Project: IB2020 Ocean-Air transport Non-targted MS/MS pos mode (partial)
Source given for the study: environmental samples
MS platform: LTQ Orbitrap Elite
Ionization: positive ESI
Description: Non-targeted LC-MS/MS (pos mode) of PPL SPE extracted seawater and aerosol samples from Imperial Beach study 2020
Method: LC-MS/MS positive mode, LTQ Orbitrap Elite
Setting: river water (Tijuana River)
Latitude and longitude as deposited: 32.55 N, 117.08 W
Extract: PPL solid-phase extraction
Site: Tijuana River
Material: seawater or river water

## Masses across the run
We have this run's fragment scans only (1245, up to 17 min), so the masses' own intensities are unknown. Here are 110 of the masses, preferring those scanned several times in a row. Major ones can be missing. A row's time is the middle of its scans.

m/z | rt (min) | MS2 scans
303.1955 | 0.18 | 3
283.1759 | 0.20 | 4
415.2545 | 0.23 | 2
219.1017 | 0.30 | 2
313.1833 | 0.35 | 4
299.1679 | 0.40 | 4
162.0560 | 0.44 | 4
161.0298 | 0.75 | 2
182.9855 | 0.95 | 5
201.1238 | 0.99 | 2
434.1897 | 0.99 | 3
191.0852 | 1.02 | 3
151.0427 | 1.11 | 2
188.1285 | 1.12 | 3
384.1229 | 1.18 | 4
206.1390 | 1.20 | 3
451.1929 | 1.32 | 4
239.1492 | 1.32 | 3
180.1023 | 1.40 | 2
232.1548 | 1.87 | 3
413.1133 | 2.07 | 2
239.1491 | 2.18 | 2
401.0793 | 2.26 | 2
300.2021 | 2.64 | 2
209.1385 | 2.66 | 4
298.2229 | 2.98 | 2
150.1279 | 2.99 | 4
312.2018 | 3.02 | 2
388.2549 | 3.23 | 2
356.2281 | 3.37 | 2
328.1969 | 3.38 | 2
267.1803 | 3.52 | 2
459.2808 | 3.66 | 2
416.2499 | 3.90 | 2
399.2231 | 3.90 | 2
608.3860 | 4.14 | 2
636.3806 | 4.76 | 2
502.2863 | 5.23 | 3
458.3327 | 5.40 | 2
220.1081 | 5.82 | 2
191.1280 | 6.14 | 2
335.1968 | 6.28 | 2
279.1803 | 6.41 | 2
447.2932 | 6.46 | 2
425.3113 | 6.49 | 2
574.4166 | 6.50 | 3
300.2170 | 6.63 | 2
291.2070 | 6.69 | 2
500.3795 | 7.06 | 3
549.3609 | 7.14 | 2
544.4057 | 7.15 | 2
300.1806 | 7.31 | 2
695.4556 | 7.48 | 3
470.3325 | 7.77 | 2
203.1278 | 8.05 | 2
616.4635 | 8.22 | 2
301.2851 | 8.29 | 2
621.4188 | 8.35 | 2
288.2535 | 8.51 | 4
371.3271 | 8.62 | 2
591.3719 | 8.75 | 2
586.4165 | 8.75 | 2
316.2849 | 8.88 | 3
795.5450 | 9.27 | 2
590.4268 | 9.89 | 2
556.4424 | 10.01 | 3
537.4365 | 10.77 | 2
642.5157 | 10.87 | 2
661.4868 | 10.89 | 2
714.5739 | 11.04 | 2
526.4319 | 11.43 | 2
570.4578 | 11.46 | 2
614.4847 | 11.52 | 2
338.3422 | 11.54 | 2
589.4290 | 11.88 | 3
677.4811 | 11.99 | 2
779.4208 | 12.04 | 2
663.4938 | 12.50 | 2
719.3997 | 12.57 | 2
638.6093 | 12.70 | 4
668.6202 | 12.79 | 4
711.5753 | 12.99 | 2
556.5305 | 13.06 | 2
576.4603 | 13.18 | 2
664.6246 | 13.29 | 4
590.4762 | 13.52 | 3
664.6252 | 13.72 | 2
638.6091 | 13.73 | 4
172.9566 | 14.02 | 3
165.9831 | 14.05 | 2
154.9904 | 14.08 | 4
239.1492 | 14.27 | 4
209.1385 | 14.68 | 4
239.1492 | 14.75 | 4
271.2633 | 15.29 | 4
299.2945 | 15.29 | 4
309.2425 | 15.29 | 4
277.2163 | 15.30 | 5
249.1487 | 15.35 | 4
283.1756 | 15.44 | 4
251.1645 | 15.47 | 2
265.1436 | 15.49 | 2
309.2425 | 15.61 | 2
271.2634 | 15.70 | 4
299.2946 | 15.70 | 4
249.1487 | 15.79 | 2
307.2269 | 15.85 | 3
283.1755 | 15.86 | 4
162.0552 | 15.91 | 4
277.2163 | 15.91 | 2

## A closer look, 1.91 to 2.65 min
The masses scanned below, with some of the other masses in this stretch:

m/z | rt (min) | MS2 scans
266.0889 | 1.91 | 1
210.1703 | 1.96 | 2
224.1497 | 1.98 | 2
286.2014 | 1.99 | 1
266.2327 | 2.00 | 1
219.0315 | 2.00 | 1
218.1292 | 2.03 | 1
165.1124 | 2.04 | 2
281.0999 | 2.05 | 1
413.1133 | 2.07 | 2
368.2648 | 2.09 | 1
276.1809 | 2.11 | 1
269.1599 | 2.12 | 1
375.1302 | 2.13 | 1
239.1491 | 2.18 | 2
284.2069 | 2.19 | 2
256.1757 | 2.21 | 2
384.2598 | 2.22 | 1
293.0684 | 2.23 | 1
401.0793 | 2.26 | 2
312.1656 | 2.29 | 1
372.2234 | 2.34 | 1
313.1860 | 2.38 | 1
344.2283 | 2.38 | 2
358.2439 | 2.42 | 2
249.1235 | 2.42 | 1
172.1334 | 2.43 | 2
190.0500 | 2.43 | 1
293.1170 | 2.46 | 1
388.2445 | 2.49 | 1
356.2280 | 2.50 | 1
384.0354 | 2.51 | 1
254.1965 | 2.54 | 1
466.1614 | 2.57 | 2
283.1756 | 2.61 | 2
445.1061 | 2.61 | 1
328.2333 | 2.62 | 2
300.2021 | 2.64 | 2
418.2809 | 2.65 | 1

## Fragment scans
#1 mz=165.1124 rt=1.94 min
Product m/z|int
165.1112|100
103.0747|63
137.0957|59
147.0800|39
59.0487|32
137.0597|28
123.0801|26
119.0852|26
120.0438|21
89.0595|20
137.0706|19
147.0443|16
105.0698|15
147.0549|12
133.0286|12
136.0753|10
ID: Peaks explained: 103.0747 C5H11O2+, 59.0487 C3H7O+. [M+H]+ of C7H16O4; best candidate, uncertain: Triethylene glycol monomethyl ether, COCCOCCOCCO.

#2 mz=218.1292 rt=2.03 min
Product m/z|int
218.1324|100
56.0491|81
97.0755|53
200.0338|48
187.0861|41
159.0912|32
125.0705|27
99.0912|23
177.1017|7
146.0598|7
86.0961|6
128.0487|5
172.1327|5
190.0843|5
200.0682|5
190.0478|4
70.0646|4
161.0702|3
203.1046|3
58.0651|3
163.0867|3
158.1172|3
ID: Peaks explained: 187.0861 C11H11N2O+, 159.0912 C10H11N2+, 125.0705 C6H9N2O+, 99.0912 C5H11N2+, 97.0755 C5H9N2+, 56.0491 C3H6N+. Likely Noramidopyrine, CNc1c(C)n(C)n(-c2ccccc2)c1=O (C12H15N3O, [M+H]+). Class: Azoles.
Chance of each structure for C12H15N3O [M+H]+: Noramidopyrine, CNc1c(C)n(C)n(-c2ccccc2)c1=O (78%); something else (22%)

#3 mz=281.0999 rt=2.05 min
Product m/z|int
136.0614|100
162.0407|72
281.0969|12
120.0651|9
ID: Fragments: 162.0407 C6H4N5O+, 136.0614 C5H6N5+, 120.0651 C4H10NO3+. [M+H]+ of C10H12N6O4; best candidate, uncertain: 3-hydroxy-2-(7H-purin-6-ylcarbamoylamino)butanoic acid, CC(O)C(NC(=O)Nc1ncnc2nc[nH]c12)C(=O)O.
Chance of each structure for C10H12N6O4 [M+H]+: 3-hydroxy-2-(7H-purin-6-ylcarbamoylamino)butanoic acid, CC(O)C(NC(=O)Nc1ncnc2nc[nH]c12)C(=O)O (66%); something else (34%)

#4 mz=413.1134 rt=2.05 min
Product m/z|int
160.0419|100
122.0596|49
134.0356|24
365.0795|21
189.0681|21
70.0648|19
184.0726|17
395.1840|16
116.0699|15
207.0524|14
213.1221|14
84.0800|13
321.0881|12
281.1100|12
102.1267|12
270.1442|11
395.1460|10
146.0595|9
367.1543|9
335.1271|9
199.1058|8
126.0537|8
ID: Formula candidates: C16H21N4O7S+, score 0.17. Fragments with one fitting formula: 122.0596 C7H8NO+, 116.0699 C5H10NO2+, 84.0800 C5H10N+, 70.0648 C4H8N+. Often a marker: 70.0648 (proline immonium); isomers are possible.

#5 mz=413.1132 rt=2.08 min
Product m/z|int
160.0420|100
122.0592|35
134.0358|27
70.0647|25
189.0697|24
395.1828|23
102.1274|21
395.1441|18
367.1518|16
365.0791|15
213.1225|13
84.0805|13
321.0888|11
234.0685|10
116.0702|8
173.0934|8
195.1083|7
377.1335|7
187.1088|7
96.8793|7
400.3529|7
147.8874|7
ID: Formula candidates: C16H21N4O7S+, score 0.34. Fragments with one fitting formula: 122.0592 C7H8NO+, 116.0702 C5H10NO2+, 102.1274 C6H16N+, 84.0805 C5H10N+, 70.0647 C4H8N+. Often a marker: 70.0647 (proline immonium); isomers are possible.

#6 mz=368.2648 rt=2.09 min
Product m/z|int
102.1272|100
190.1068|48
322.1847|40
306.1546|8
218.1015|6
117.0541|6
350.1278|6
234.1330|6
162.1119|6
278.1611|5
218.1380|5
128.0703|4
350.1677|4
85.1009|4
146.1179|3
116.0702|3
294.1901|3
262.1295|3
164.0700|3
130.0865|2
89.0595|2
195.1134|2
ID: Fragments with one fitting formula: 162.1119 C7H16NO3+, 117.0541 C5H9O3+, 102.1272 C6H16N+.

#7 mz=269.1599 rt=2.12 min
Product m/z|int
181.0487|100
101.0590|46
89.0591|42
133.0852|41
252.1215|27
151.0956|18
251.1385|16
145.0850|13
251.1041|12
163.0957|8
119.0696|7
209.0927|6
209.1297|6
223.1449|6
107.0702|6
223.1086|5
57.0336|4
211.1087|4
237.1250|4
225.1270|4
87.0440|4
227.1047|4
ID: Fragments with one fitting formula: 163.0957 C7H15O4+, 133.0852 C6H13O3+, 119.0696 C5H11O3+, 107.0702 C4H11O3+, 89.0591 C4H9O2+. Often a marker: 133.0852 (polyethylene glycol unit), 89.0591 (polyethylene glycol unit); isomers are possible.

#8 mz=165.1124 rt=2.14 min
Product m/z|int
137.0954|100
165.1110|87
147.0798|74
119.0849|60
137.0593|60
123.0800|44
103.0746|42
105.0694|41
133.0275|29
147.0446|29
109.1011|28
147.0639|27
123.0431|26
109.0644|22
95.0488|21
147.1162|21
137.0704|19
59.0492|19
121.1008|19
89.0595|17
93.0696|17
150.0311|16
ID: Fragments: 103.0746 C5H11O2+, 95.0488 C6H7O+, 59.0492 C3H7O+. Ion formula C7H17O4+; adduct and structure open.

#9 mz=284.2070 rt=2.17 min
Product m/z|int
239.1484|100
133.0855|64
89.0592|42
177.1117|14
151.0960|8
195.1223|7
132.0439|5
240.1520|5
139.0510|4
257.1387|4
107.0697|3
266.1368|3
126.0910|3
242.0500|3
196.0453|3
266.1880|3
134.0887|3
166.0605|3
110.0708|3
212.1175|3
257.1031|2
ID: Fragment formulas: 239.1484 C10H23O6+, 151.0960 C6H15O4+, 133.0855 C6H13O3+, 89.0592 C4H9O2+. [M+NH4]+ of C12H26O6; best candidate, uncertain: 3,6,9,12,15-Pentaoxaheptadecan-1-ol, CCOCCOCCOCCOCCOCCO. Class: Organooxygen compounds.
Chance of each structure for C12H26O6 [M+NH4]+: 3,6,9,12,15-Pentaoxaheptadecan-1-ol, CCOCCOCCOCCOCCOCCO (53%); something else (47%)

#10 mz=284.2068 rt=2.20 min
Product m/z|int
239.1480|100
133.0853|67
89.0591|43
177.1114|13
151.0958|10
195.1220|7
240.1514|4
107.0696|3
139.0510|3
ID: Peaks explained: 239.1480 C10H23O6+, 133.0853 C6H13O3+, 89.0591 C4H9O2+. [M+NH4]+ of C12H26O6; best candidate, uncertain: 3,6,9,12,15-Pentaoxaheptadecan-1-ol, CCOCCOCCOCCOCCOCCO. Class: Organooxygen compounds.
Chance of each structure for C12H26O6 [M+NH4]+: 3,6,9,12,15-Pentaoxaheptadecan-1-ol, CCOCCOCCOCCOCCOCCO (55%); something else (45%)

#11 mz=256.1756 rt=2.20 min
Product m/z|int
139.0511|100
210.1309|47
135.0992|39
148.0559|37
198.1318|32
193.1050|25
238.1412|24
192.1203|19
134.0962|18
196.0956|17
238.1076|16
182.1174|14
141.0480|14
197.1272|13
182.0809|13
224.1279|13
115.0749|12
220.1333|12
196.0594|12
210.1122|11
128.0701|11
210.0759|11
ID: Ion formula probably C10H26NO6+. This ion alone may not settle the call.

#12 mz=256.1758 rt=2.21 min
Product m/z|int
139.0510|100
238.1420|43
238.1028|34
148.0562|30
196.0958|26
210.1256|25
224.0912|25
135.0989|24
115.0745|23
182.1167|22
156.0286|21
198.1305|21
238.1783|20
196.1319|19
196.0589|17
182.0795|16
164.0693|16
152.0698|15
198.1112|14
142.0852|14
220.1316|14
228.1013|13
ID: Not annotated.

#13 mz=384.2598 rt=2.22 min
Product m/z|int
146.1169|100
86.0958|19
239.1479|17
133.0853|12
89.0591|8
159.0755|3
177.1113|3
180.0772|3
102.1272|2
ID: Assigned product ions: 239.1479 C10H23O6+, 146.1169 C7H16NO2+, 133.0853 C6H13O3+, 89.0591 C4H9O2+, 86.0958 C5H12N+. Ion formula probably C17H38NO8+.

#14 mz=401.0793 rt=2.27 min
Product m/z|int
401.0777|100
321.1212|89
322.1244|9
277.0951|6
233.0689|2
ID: Losses from the precursor: SO3 to 321.1212.

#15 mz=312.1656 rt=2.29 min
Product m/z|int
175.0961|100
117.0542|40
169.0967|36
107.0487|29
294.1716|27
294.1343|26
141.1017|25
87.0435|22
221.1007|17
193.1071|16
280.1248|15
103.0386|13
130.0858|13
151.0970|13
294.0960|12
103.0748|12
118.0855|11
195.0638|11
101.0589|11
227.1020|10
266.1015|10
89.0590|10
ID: Ion C12H26NO8+, likely [M+NH4]+ of C12H22O8; structure open. This scan alone may not settle the call.

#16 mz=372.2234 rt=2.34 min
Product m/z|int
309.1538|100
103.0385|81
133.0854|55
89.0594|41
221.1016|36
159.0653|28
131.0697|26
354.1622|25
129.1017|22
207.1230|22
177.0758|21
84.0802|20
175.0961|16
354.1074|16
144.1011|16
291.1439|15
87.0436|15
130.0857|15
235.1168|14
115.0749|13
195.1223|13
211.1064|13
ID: Ion formula probably C15H34NO9+. This scan alone may not settle the call.

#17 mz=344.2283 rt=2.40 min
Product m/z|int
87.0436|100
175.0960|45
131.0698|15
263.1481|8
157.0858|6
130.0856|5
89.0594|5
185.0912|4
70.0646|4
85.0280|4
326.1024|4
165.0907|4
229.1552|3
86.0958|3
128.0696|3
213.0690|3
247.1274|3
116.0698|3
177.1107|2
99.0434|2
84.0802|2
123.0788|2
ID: Assigned product ions: 263.1481 C12H23O6+, 175.0960 C8H15O4+, 157.0858 C8H13O3+, 131.0698 C6H11O3+, 89.0594 C4H9O2+, 87.0436 C4H7O2+. Likely heptaethylene glycol, OCCOCCOCCOCCOCCOCCOCCO (C14H30O8, [M+NH4]+). Class: Organooxygen compounds.
Chance of each structure for C14H30O8 [M+NH4]+: heptaethylene glycol, OCCOCCOCCOCCOCCOCCOCCO (78%); something else (22%)

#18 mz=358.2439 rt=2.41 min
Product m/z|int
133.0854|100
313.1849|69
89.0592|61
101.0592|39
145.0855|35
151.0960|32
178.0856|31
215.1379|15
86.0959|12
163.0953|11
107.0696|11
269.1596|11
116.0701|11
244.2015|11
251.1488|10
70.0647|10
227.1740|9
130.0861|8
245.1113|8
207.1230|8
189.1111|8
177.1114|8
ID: Fragment formulas: 313.1849 C13H29O8+, 133.0854 C6H13O3+, 101.0592 C5H9O2+, 89.0592 C4H9O2+. Ion formula probably C15H36NO8+.

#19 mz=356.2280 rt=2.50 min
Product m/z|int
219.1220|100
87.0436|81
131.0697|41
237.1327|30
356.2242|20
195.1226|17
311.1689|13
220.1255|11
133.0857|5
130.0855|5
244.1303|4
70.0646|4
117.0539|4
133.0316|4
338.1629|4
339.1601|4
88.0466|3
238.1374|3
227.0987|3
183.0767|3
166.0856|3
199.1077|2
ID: Ion C15H34NO8+, likely [M+NH4]+ of C15H30O8; structure open. This scan alone may not settle the call.
Chance of each structure for C15H30O8 [M+NH4]+: COCCOCCOCCOCCOCCOCCC(=O)OC (11%); something else (89%)

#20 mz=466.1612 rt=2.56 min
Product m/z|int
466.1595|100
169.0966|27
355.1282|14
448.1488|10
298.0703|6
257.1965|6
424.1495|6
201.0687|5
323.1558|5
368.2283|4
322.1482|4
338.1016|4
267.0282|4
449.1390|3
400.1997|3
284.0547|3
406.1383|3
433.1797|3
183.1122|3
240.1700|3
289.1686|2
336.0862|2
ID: Formula candidates: C25H28N3O2S2+, score 0.12. Losses from the precursor: H2O to 448.1488, C2H2O to 424.1495, C2H4O2 to 406.1383. Fragments with one fitting formula: 169.0966 C8H13N2O2+.

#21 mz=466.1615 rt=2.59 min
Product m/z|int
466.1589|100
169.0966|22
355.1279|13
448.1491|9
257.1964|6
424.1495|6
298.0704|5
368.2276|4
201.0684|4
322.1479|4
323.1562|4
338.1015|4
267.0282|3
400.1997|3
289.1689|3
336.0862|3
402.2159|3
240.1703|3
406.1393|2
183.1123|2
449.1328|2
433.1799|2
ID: Formula candidates: C25H28N3O2S2+, score 0.39; C19H29N3NaO7S+, score 0.27. Losses from the precursor: NH3 to 449.1328, H2O to 448.1491, C2H2O to 424.1495, C2H4O2 to 406.1393. Fragments with one fitting formula: 169.0966 C8H13N2O2+.

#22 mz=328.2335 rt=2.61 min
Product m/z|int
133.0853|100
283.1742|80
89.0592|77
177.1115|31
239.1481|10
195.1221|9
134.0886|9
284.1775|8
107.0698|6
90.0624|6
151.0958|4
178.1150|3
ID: Ion C14H34NO7+, likely [M+NH4]+ of C14H30O7; structure open. Class: Organooxygen compounds.
Chance of each structure for C14H30O7 [M+NH4]+: CCOCCOCCOCCOCCOCCOCCO (61%); something else (39%)

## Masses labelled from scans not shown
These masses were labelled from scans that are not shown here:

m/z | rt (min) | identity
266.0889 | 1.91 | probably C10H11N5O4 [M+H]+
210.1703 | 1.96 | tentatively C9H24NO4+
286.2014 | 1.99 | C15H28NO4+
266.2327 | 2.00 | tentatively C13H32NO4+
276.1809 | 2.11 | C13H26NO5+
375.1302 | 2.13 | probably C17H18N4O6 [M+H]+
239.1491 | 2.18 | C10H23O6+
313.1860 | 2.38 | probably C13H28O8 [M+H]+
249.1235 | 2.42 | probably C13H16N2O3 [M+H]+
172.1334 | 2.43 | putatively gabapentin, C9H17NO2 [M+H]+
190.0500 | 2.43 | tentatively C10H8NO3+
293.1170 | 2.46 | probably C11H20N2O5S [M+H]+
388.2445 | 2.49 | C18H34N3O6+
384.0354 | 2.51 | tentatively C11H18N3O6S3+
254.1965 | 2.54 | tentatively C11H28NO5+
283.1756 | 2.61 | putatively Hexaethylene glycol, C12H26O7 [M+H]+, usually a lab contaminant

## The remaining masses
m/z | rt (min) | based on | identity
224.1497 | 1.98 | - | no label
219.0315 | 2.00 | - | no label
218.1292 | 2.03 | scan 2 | likely Noramidopyrine, C12H15N3O [M+H]+
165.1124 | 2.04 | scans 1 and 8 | tentatively Triethylene glycol monomethyl ether, C7H16O4 [M+H]+, usually a lab contaminant
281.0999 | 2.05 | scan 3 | tentatively 3-hydroxy-2-(7H-purin-6-ylcarbamoylamino)butanoic acid, C10H12N6O4 [M+H]+
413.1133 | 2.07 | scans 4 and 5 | no label
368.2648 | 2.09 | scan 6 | no label
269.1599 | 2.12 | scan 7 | no label
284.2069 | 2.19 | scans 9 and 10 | tentatively 3,6,9,12,15-Pentaoxaheptadecan-1-ol, C12H26O6 [M+NH4]+, usually a lab contaminant
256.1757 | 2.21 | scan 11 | tentatively C10H26NO6+, in a PEG-type series, so probably a contaminant
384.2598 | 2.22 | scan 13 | tentatively C17H38NO8+
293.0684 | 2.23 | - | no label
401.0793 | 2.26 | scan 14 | no label
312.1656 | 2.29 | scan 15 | probably C12H22O8 [M+NH4]+
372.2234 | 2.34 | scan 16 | tentatively C15H34NO9+
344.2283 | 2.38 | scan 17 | likely heptaethylene glycol, C14H30O8 [M+NH4]+, usually a lab contaminant
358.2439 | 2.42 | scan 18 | tentatively C15H36NO8+
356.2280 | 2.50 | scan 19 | probably C15H30O8 [M+NH4]+, in a PEG-type series, so probably a contaminant
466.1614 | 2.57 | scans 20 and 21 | no label
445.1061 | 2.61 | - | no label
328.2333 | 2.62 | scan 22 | probably C14H30O7 [M+NH4]+, in a PEG-type series, so probably a contaminant
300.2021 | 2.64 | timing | probably [M+NH4]+ of the molecule that gives 283.1756 (putatively Hexaethylene glycol), usually a lab contaminant
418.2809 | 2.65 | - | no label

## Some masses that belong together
- At 2.61 min, 2 masses probably come from one molecule, putatively Hexaethylene glycol (C12H26O7), usually a lab contaminant: 283.1756 [M+H]+ and 300.2021 [M+NH4]+.